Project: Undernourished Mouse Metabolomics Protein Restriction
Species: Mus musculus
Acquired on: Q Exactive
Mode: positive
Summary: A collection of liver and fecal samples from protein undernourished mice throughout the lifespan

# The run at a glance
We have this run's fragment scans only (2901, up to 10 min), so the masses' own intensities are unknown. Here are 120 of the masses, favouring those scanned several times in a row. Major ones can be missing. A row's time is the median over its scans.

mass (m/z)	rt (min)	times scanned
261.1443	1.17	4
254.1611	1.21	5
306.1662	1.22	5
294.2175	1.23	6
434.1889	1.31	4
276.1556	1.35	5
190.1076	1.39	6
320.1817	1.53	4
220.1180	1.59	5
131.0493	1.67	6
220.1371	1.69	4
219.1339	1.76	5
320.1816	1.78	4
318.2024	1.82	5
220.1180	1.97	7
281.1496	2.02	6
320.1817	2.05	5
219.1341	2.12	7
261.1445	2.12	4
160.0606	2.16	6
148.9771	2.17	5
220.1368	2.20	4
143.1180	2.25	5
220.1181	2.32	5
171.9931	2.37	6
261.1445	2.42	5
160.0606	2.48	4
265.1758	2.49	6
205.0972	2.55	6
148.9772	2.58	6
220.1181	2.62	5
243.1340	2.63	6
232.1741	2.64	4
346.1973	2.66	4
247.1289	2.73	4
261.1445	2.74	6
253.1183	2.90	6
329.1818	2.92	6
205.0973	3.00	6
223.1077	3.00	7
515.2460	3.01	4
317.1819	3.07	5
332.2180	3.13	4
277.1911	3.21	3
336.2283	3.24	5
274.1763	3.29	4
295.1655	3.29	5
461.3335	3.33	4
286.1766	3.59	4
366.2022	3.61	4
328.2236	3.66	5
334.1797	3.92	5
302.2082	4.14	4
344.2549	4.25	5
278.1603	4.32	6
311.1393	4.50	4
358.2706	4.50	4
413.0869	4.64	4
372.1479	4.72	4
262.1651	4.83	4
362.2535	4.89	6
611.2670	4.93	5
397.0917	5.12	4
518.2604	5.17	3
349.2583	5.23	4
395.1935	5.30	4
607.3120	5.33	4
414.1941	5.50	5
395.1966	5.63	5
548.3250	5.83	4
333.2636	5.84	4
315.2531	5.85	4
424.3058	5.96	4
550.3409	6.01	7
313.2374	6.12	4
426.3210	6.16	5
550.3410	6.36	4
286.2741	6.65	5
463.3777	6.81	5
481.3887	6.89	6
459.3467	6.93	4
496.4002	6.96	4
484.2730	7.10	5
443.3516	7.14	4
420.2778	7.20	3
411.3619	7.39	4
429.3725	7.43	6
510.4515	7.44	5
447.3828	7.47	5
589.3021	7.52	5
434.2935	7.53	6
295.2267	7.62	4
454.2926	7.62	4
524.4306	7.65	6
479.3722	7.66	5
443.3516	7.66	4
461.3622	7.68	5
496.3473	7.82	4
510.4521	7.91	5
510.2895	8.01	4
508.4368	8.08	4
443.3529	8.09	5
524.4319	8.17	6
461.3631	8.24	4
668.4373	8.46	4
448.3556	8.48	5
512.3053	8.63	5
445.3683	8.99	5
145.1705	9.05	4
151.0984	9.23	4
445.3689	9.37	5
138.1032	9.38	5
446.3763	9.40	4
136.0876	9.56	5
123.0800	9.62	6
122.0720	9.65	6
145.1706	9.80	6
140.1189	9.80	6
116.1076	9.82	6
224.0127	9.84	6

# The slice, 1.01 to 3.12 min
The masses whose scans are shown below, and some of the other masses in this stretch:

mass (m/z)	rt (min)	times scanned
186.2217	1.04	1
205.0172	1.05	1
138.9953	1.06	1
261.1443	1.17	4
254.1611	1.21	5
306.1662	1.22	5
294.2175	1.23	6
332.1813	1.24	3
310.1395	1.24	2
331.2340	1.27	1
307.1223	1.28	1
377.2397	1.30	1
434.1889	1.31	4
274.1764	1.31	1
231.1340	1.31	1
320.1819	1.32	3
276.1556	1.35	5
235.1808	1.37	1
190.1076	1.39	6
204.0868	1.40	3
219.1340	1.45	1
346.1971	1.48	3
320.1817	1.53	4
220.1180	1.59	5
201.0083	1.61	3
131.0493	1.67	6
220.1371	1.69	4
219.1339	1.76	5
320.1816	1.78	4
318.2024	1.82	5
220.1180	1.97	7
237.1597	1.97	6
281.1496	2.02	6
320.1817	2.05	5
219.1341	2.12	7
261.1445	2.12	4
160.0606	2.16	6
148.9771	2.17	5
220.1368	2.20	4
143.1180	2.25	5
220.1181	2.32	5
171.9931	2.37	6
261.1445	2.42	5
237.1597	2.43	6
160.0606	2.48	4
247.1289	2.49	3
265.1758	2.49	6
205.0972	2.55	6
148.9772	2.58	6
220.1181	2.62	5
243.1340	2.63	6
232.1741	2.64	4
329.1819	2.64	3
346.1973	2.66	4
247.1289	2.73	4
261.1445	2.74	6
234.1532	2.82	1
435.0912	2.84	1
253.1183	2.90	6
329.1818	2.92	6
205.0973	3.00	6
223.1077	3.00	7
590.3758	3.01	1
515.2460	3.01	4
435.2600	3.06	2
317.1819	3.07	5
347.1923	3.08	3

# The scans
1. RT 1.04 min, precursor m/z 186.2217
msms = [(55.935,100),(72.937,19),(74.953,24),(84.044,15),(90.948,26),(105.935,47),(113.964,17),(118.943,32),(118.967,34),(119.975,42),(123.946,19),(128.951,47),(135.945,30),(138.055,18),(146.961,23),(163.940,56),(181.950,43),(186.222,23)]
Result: Best ion formula, uncertain: C12H28N+. This spectrum alone may not be enough to confirm it. Much of the strong signal is not assigned to this ion.

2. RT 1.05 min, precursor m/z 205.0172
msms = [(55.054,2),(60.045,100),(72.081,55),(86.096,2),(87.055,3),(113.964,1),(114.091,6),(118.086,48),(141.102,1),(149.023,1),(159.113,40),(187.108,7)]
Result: Formula: undetermined. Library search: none.

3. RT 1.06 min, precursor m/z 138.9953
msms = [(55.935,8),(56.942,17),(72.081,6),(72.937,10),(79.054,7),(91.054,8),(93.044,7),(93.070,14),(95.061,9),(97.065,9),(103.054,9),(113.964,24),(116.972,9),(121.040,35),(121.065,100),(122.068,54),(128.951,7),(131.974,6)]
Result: Likely inorganic or metal-containing ion. This scan alone may not settle the call. Confidence 0.78.

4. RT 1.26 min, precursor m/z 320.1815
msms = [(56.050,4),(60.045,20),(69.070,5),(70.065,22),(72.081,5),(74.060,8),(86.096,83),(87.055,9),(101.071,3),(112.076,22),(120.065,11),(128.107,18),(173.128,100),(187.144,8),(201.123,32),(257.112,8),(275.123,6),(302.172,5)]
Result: Assigned ions: 201.123 C9H17N2O3+, 173.128 C8H17N2O2+, 112.076 C6H10NO+, 86.096 C5H12N+, 70.065 C4H8N+, 60.045 C2H6NO+. Ion C13H26N3O6+, likely [M+H]+ of C13H25N3O6; structure open. Confidence 0.97. Likely class: Polypeptides.

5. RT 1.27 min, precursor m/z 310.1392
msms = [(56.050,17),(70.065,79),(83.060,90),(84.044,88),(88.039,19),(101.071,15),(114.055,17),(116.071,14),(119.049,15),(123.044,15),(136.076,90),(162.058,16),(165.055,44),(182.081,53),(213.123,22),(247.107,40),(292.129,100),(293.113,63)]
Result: Losses from the precursor: NH3 to 293.113, H2O to 292.129. Likely Gln-Tyr, NC(=O)CCC(N)C(=O)NC(Cc1ccc(O)cc1)C(=O)O or a close isomer (C14H19N3O5, [M+H]+). Confidence 0.71. Likely class: Carboxylic acids and derivatives.

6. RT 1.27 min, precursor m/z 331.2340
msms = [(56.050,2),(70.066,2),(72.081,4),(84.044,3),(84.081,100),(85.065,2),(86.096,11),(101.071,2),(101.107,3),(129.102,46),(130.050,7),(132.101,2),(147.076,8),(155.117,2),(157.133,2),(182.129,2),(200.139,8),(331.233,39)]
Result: [M+H]+ of C15H30N4O4; a weak lead is Lys-Ala-Leu, CC(C)CC(NC(=O)C(C)NC(=O)C(N)CCCCN)C(=O)O or something close to it. Confidence 0.52.

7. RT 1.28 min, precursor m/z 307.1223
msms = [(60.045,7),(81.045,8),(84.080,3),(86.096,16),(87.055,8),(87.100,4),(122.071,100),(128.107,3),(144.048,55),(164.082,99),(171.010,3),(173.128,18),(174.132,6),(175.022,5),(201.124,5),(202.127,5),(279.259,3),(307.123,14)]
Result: Ion C14H19N4O2S+, likely [M]+ of C14H19N4O2S; structure open. Confidence 0.96. Likely class: Diazines.
Possible structures for C14H19N4O2S [M]+ (probability):
- CC(=O)Nc1nc(C)ncc1C[n+]1csc(CCO)c1C (in silico): 20%
- CC(=O)OCCc1sc[n+](Cc2cnc(C)nc2N)c1C: 9%
- CC(=O)Nc1ccc(C[n+]2csc(CCO)c2C)c(N)n1: 3%
- something else: 68%

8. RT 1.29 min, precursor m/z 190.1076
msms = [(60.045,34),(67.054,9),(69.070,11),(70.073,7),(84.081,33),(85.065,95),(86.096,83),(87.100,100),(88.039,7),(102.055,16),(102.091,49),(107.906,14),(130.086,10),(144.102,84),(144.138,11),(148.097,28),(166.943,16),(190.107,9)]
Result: Losses from the precursor: C2H2O to 148.097, CH2O2 to 144.102, C2H4O2 to 130.086. Ion formula C8H16NO4+; adduct and structure open. Confidence 1.00.

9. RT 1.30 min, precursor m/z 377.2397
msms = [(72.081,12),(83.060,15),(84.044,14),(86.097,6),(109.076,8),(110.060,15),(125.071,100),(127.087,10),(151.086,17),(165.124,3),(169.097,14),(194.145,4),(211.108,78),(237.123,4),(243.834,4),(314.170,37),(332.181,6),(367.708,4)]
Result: Low-mass fragments fit 169.097 C8H13N2O2+, 125.071 C6H9N2O+, 110.060 C6H8NO+, 84.044 C4H6NO+, 83.060 C4H7N2+. Ranked ion formulas (unconfirmed): C16H33N4O6+ 0.44. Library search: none.

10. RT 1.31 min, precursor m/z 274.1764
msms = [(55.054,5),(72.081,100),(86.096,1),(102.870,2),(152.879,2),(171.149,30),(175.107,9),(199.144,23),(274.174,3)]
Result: Losses from the precursor: C2H5NO2 to 199.144. [M+H]+ of C12H23N3O4; a weak lead is Val-Val-Gly, CC(C)C(N)C(=O)NC(C(=O)NCC(=O)O)C(C)C or something close to it. Confidence 0.59.

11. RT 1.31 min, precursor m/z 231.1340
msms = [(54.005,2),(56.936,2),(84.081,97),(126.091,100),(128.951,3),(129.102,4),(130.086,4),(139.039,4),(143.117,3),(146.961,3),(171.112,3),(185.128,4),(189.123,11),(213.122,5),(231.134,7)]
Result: Fragment formulas: 126.091 C7H12NO+, 84.081 C5H10N+. Ion formula C10H19N2O4+; adduct and structure open. Confidence 1.00. Likely class: Carboxylic acids and derivatives.

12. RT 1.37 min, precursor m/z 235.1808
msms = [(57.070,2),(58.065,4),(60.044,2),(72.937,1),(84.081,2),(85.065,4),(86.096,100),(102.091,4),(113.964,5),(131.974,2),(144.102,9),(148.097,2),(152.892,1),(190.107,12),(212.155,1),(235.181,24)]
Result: Ion C14H23N2O+, likely [M+H]+ of C14H22N2O; structure open. Confidence 0.93.

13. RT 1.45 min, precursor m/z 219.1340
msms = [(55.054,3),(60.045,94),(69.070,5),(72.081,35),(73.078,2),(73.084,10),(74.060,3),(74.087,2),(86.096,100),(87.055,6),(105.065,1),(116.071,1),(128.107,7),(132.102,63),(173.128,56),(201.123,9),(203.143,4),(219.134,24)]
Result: Losses from the precursor: CH2O2 to 173.128. Ion C9H19N2O4+, likely [M+H]+ of C9H18N2O4; structure open. Confidence 0.99. Likely class: Carboxylic acids and derivatives.

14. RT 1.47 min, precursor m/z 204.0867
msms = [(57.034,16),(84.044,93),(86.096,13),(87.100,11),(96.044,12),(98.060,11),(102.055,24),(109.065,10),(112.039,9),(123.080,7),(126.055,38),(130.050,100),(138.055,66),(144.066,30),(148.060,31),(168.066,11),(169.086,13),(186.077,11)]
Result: Losses from the precursor: H2O to 186.077, 2 H2O to 168.066, C2H4O2 to 144.066. Assigned product ions: 148.060 C5H10NO4+, 144.066 C6H10NO3+, 138.055 C7H8NO2+, 130.050 C5H8NO3+, 126.055 C6H8NO2+, 84.044 C4H6NO+. Ion C8H14NO5+, likely [M+H]+ of C8H13NO5; structure open. Confidence 0.87. Likely class: Carboxylic acids and derivatives.
Possible structures for C8H13NO5 [M+H]+ (probability):
- 2-(propanoylamino)pentanedioic acid, CCC(=O)NC(CCC(=O)O)C(=O)O: 45%
- 2-amino-5-oxo-5-propanoyloxypentanoic acid, CCC(=O)OC(=O)CCC(N)C(=O)O: 4%
- something else: 51%

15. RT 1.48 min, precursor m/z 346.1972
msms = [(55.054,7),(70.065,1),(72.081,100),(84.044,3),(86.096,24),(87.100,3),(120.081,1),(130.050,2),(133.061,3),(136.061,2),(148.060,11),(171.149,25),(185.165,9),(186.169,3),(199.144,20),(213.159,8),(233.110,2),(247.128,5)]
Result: [M+H]+ of C15H27N3O6; a weak lead is Val-Val-Glu, CC(C)C(N)C(=O)NC(C(=O)NC(CCC(=O)O)C(=O)O)C(C)C or something close to it. Confidence 0.52.
Possible structures for C15H27N3O6 [M+H]+ (probability):
- Val-Val-Glu, CC(C)C(N)C(=O)NC(C(=O)NC(CCC(=O)O)C(=O)O)C(C)C: 42%
- Val-Glu-Val, CC(C)C(N)C(=O)NC(CCC(=O)O)C(=O)NC(C(=O)O)C(C)C: 3%
- something else: 55%

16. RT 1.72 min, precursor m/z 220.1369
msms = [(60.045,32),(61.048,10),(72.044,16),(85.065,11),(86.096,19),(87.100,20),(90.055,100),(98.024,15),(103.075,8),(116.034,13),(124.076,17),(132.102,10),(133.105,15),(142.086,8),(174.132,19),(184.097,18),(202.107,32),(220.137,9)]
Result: Losses from the precursor: CH2O2 to 174.132. Ion C9H19N2O4+, likely [M+H]+ of C9H18N2O4; structure open. The selected precursor is its M+1 isotope peak. Confidence 0.77.

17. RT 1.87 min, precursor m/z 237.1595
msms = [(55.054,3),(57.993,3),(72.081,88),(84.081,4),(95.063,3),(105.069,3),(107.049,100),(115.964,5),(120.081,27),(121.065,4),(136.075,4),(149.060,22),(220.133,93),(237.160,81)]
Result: Losses from the precursor: NH3 to 220.133. [M+H]+ of C13H20N2O2; best candidate, uncertain: N-(4-aminobutyl)-3-(4-hydroxyphenyl)propanimidic acid, NCCCCNC(=O)CCc1ccc(O)cc1. Confidence 0.65.
Possible structures for C13H20N2O2 [M+H]+ (probability):
- N-(4-aminobutyl)-3-(4-hydroxyphenyl)propanimidic acid, NCCCCNC(=O)CCc1ccc(O)cc1: 65%
- N-(4-aminobutyl)-3-(2-hydroxyphenyl)propanamide, NCCCCNC(=O)CCc1ccccc1O: 3%
- something else: 32%

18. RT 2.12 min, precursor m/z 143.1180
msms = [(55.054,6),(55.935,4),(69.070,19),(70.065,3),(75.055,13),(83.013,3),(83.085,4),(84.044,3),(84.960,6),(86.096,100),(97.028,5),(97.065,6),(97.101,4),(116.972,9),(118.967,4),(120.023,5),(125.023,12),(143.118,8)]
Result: Losses from the precursor: C5H8 to 75.055. Ion C7H15N2O+, likely [M+H]+ of C7H14N2O; structure open. Confidence 0.80. Likely class: Carboxylic acids and derivatives.

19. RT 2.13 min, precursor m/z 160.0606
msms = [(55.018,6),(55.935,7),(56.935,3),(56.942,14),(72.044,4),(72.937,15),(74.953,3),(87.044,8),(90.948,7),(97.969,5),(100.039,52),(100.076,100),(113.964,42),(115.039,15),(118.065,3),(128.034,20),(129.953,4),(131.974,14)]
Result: Losses from the precursor: CH4O to 128.034, CH3NO to 115.039, C2H4O2 to 100.039. Ion C6H10NO4+, likely [M+H]+ of C6H9NO4; structure open. Confidence 0.85.
Possible structures for C6H9NO4 [M+H]+ (probability):
- COC(=O)CCC(=O)C(N)=O (in silico): 15%
- something else: 85%

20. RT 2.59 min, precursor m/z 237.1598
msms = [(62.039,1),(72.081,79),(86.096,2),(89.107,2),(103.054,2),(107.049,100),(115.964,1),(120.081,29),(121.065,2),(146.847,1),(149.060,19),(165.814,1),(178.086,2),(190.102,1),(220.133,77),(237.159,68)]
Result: Losses from the precursor: NH3 to 220.133. [M+H]+ of C13H20N2O2; best candidate, uncertain: N-(4-aminobutyl)-3-(4-hydroxyphenyl)propanimidic acid, NCCCCNC(=O)CCc1ccc(O)cc1. Confidence 0.65.
Possible structures for C13H20N2O2 [M+H]+ (probability):
- N-(4-aminobutyl)-3-(4-hydroxyphenyl)propanimidic acid, NCCCCNC(=O)CCc1ccc(O)cc1: 65%
- N-(4-aminobutyl)-3-(2-hydroxyphenyl)propanamide, NCCCCNC(=O)CCc1ccccc1O: 3%
- something else: 32%

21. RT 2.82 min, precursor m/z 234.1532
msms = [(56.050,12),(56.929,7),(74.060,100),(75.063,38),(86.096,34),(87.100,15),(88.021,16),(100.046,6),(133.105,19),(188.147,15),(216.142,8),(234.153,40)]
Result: Losses from the precursor: CH2O2 to 188.147. [M+H]+ of C10H20N2O4; a weak lead is Ile-Thr, CCC(C)C(N)C(=O)NC(C(=O)O)C(C)O or something close to it. Confidence 0.50. Likely class: Carboxylic acids and derivatives. The selected precursor is its M+1 isotope peak.

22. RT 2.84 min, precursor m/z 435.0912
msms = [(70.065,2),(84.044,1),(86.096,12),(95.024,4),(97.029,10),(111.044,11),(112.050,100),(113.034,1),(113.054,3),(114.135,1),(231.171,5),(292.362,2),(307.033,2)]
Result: Low-mass fragments fit 112.050 C4H6N3O+, 111.044 C6H7O2+, 97.029 C5H5O2+, 86.096 C5H12N+. Ranked ion formulas (unconfirmed): C14H20N4O10P+ 0.38; C25H15N4O2S+ 0.11. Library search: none.

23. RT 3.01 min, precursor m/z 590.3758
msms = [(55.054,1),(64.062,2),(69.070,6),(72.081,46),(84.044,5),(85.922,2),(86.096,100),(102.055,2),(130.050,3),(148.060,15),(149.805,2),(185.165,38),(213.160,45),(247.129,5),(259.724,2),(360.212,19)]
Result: Low-mass fragments fit 148.060 C5H10NO4+, 86.096 C5H12N+, 72.081 C4H10N+, 69.070 C5H9+. Commonly read as 86.096 (leucine or isoleucine immonium), though other structures fit. Formula: undetermined. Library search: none.

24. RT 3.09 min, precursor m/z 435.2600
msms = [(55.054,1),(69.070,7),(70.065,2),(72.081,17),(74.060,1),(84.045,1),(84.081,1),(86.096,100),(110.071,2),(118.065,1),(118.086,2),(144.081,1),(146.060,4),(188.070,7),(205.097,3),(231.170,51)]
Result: Best ion formula, uncertain: C22H35N4O5+. This spectrum alone may not be enough to confirm it. Confidence 0.69.

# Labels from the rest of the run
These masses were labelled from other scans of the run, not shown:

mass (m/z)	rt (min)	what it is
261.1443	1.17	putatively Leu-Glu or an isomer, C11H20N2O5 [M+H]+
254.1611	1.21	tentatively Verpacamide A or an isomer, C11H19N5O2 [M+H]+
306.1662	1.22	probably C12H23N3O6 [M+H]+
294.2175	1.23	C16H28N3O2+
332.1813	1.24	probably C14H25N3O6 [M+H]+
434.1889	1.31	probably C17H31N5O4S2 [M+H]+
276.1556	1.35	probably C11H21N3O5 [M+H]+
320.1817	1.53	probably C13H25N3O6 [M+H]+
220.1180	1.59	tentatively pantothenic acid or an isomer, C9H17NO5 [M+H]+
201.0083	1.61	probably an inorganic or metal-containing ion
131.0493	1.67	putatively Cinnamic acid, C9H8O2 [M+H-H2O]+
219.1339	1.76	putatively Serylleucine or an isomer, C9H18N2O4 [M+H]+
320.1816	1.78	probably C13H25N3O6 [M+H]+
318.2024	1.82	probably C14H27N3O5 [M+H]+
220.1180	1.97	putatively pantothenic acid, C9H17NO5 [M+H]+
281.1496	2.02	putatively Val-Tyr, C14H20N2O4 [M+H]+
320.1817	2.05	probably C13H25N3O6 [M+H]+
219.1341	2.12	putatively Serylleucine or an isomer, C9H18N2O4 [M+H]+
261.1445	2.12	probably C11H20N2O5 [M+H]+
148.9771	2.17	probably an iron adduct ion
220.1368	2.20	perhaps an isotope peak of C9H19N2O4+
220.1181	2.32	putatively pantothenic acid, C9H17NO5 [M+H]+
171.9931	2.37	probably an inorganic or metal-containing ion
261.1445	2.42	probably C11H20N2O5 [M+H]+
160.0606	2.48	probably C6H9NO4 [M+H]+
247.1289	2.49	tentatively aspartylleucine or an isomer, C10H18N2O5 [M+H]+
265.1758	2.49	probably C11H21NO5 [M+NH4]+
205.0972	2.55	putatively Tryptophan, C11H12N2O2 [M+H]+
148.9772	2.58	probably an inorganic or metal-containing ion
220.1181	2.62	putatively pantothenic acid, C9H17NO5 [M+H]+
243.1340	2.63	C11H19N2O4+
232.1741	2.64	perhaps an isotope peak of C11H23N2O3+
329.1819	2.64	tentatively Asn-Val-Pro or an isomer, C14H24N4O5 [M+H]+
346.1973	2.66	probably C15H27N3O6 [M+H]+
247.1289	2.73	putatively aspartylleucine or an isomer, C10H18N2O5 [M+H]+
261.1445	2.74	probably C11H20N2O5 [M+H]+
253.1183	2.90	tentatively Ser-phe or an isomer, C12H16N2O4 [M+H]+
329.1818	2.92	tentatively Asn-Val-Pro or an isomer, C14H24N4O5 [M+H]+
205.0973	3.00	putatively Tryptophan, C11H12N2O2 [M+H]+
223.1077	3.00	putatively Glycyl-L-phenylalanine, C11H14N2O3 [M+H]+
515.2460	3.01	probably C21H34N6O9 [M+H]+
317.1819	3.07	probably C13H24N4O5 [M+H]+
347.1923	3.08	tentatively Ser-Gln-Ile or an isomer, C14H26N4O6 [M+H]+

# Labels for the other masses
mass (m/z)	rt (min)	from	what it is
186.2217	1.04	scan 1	tentatively C12H28N+ (the spectrum may be mixed)
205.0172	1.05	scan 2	unknown
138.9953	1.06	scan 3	probably an inorganic or metal-containing ion
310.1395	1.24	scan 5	likely Gln-Tyr or an isomer, C14H19N3O5 [M+H]+
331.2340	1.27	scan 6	tentatively Lys-Ala-Leu or an isomer, C15H30N4O4 [M+H]+
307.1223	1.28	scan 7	probably C14H19N4O2S [M]+
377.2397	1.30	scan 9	unknown
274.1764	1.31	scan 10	tentatively Val-Val-Gly or an isomer, C12H23N3O4 [M+H]+
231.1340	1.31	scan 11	C10H19N2O4+
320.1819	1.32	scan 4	probably C13H25N3O6 [M+H]+
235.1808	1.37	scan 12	probably C14H22N2O [M+H]+
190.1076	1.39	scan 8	C8H16NO4+
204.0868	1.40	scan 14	probably C8H13NO5 [M+H]+
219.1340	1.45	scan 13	probably C9H18N2O4 [M+H]+
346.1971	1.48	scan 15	tentatively Val-Val-Glu or an isomer, C15H27N3O6 [M+H]+
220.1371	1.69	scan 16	perhaps an isotope peak of C9H19N2O4+
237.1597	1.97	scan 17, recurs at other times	tentatively N-(4-aminobutyl)-3-(4-hydroxyphenyl)propanimidic acid, C13H20N2O2 [M+H]+ (perhaps background, or a peak's tail)
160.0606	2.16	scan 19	probably C6H9NO4 [M+H]+
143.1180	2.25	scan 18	probably C7H14N2O [M+H]+
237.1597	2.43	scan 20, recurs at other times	tentatively N-(4-aminobutyl)-3-(4-hydroxyphenyl)propanimidic acid, C13H20N2O2 [M+H]+ (perhaps background, or a peak's tail)
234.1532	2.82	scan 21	perhaps an isotope peak of C10H21N2O4+
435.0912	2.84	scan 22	unknown
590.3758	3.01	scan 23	unknown
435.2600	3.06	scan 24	tentatively C22H35N4O5+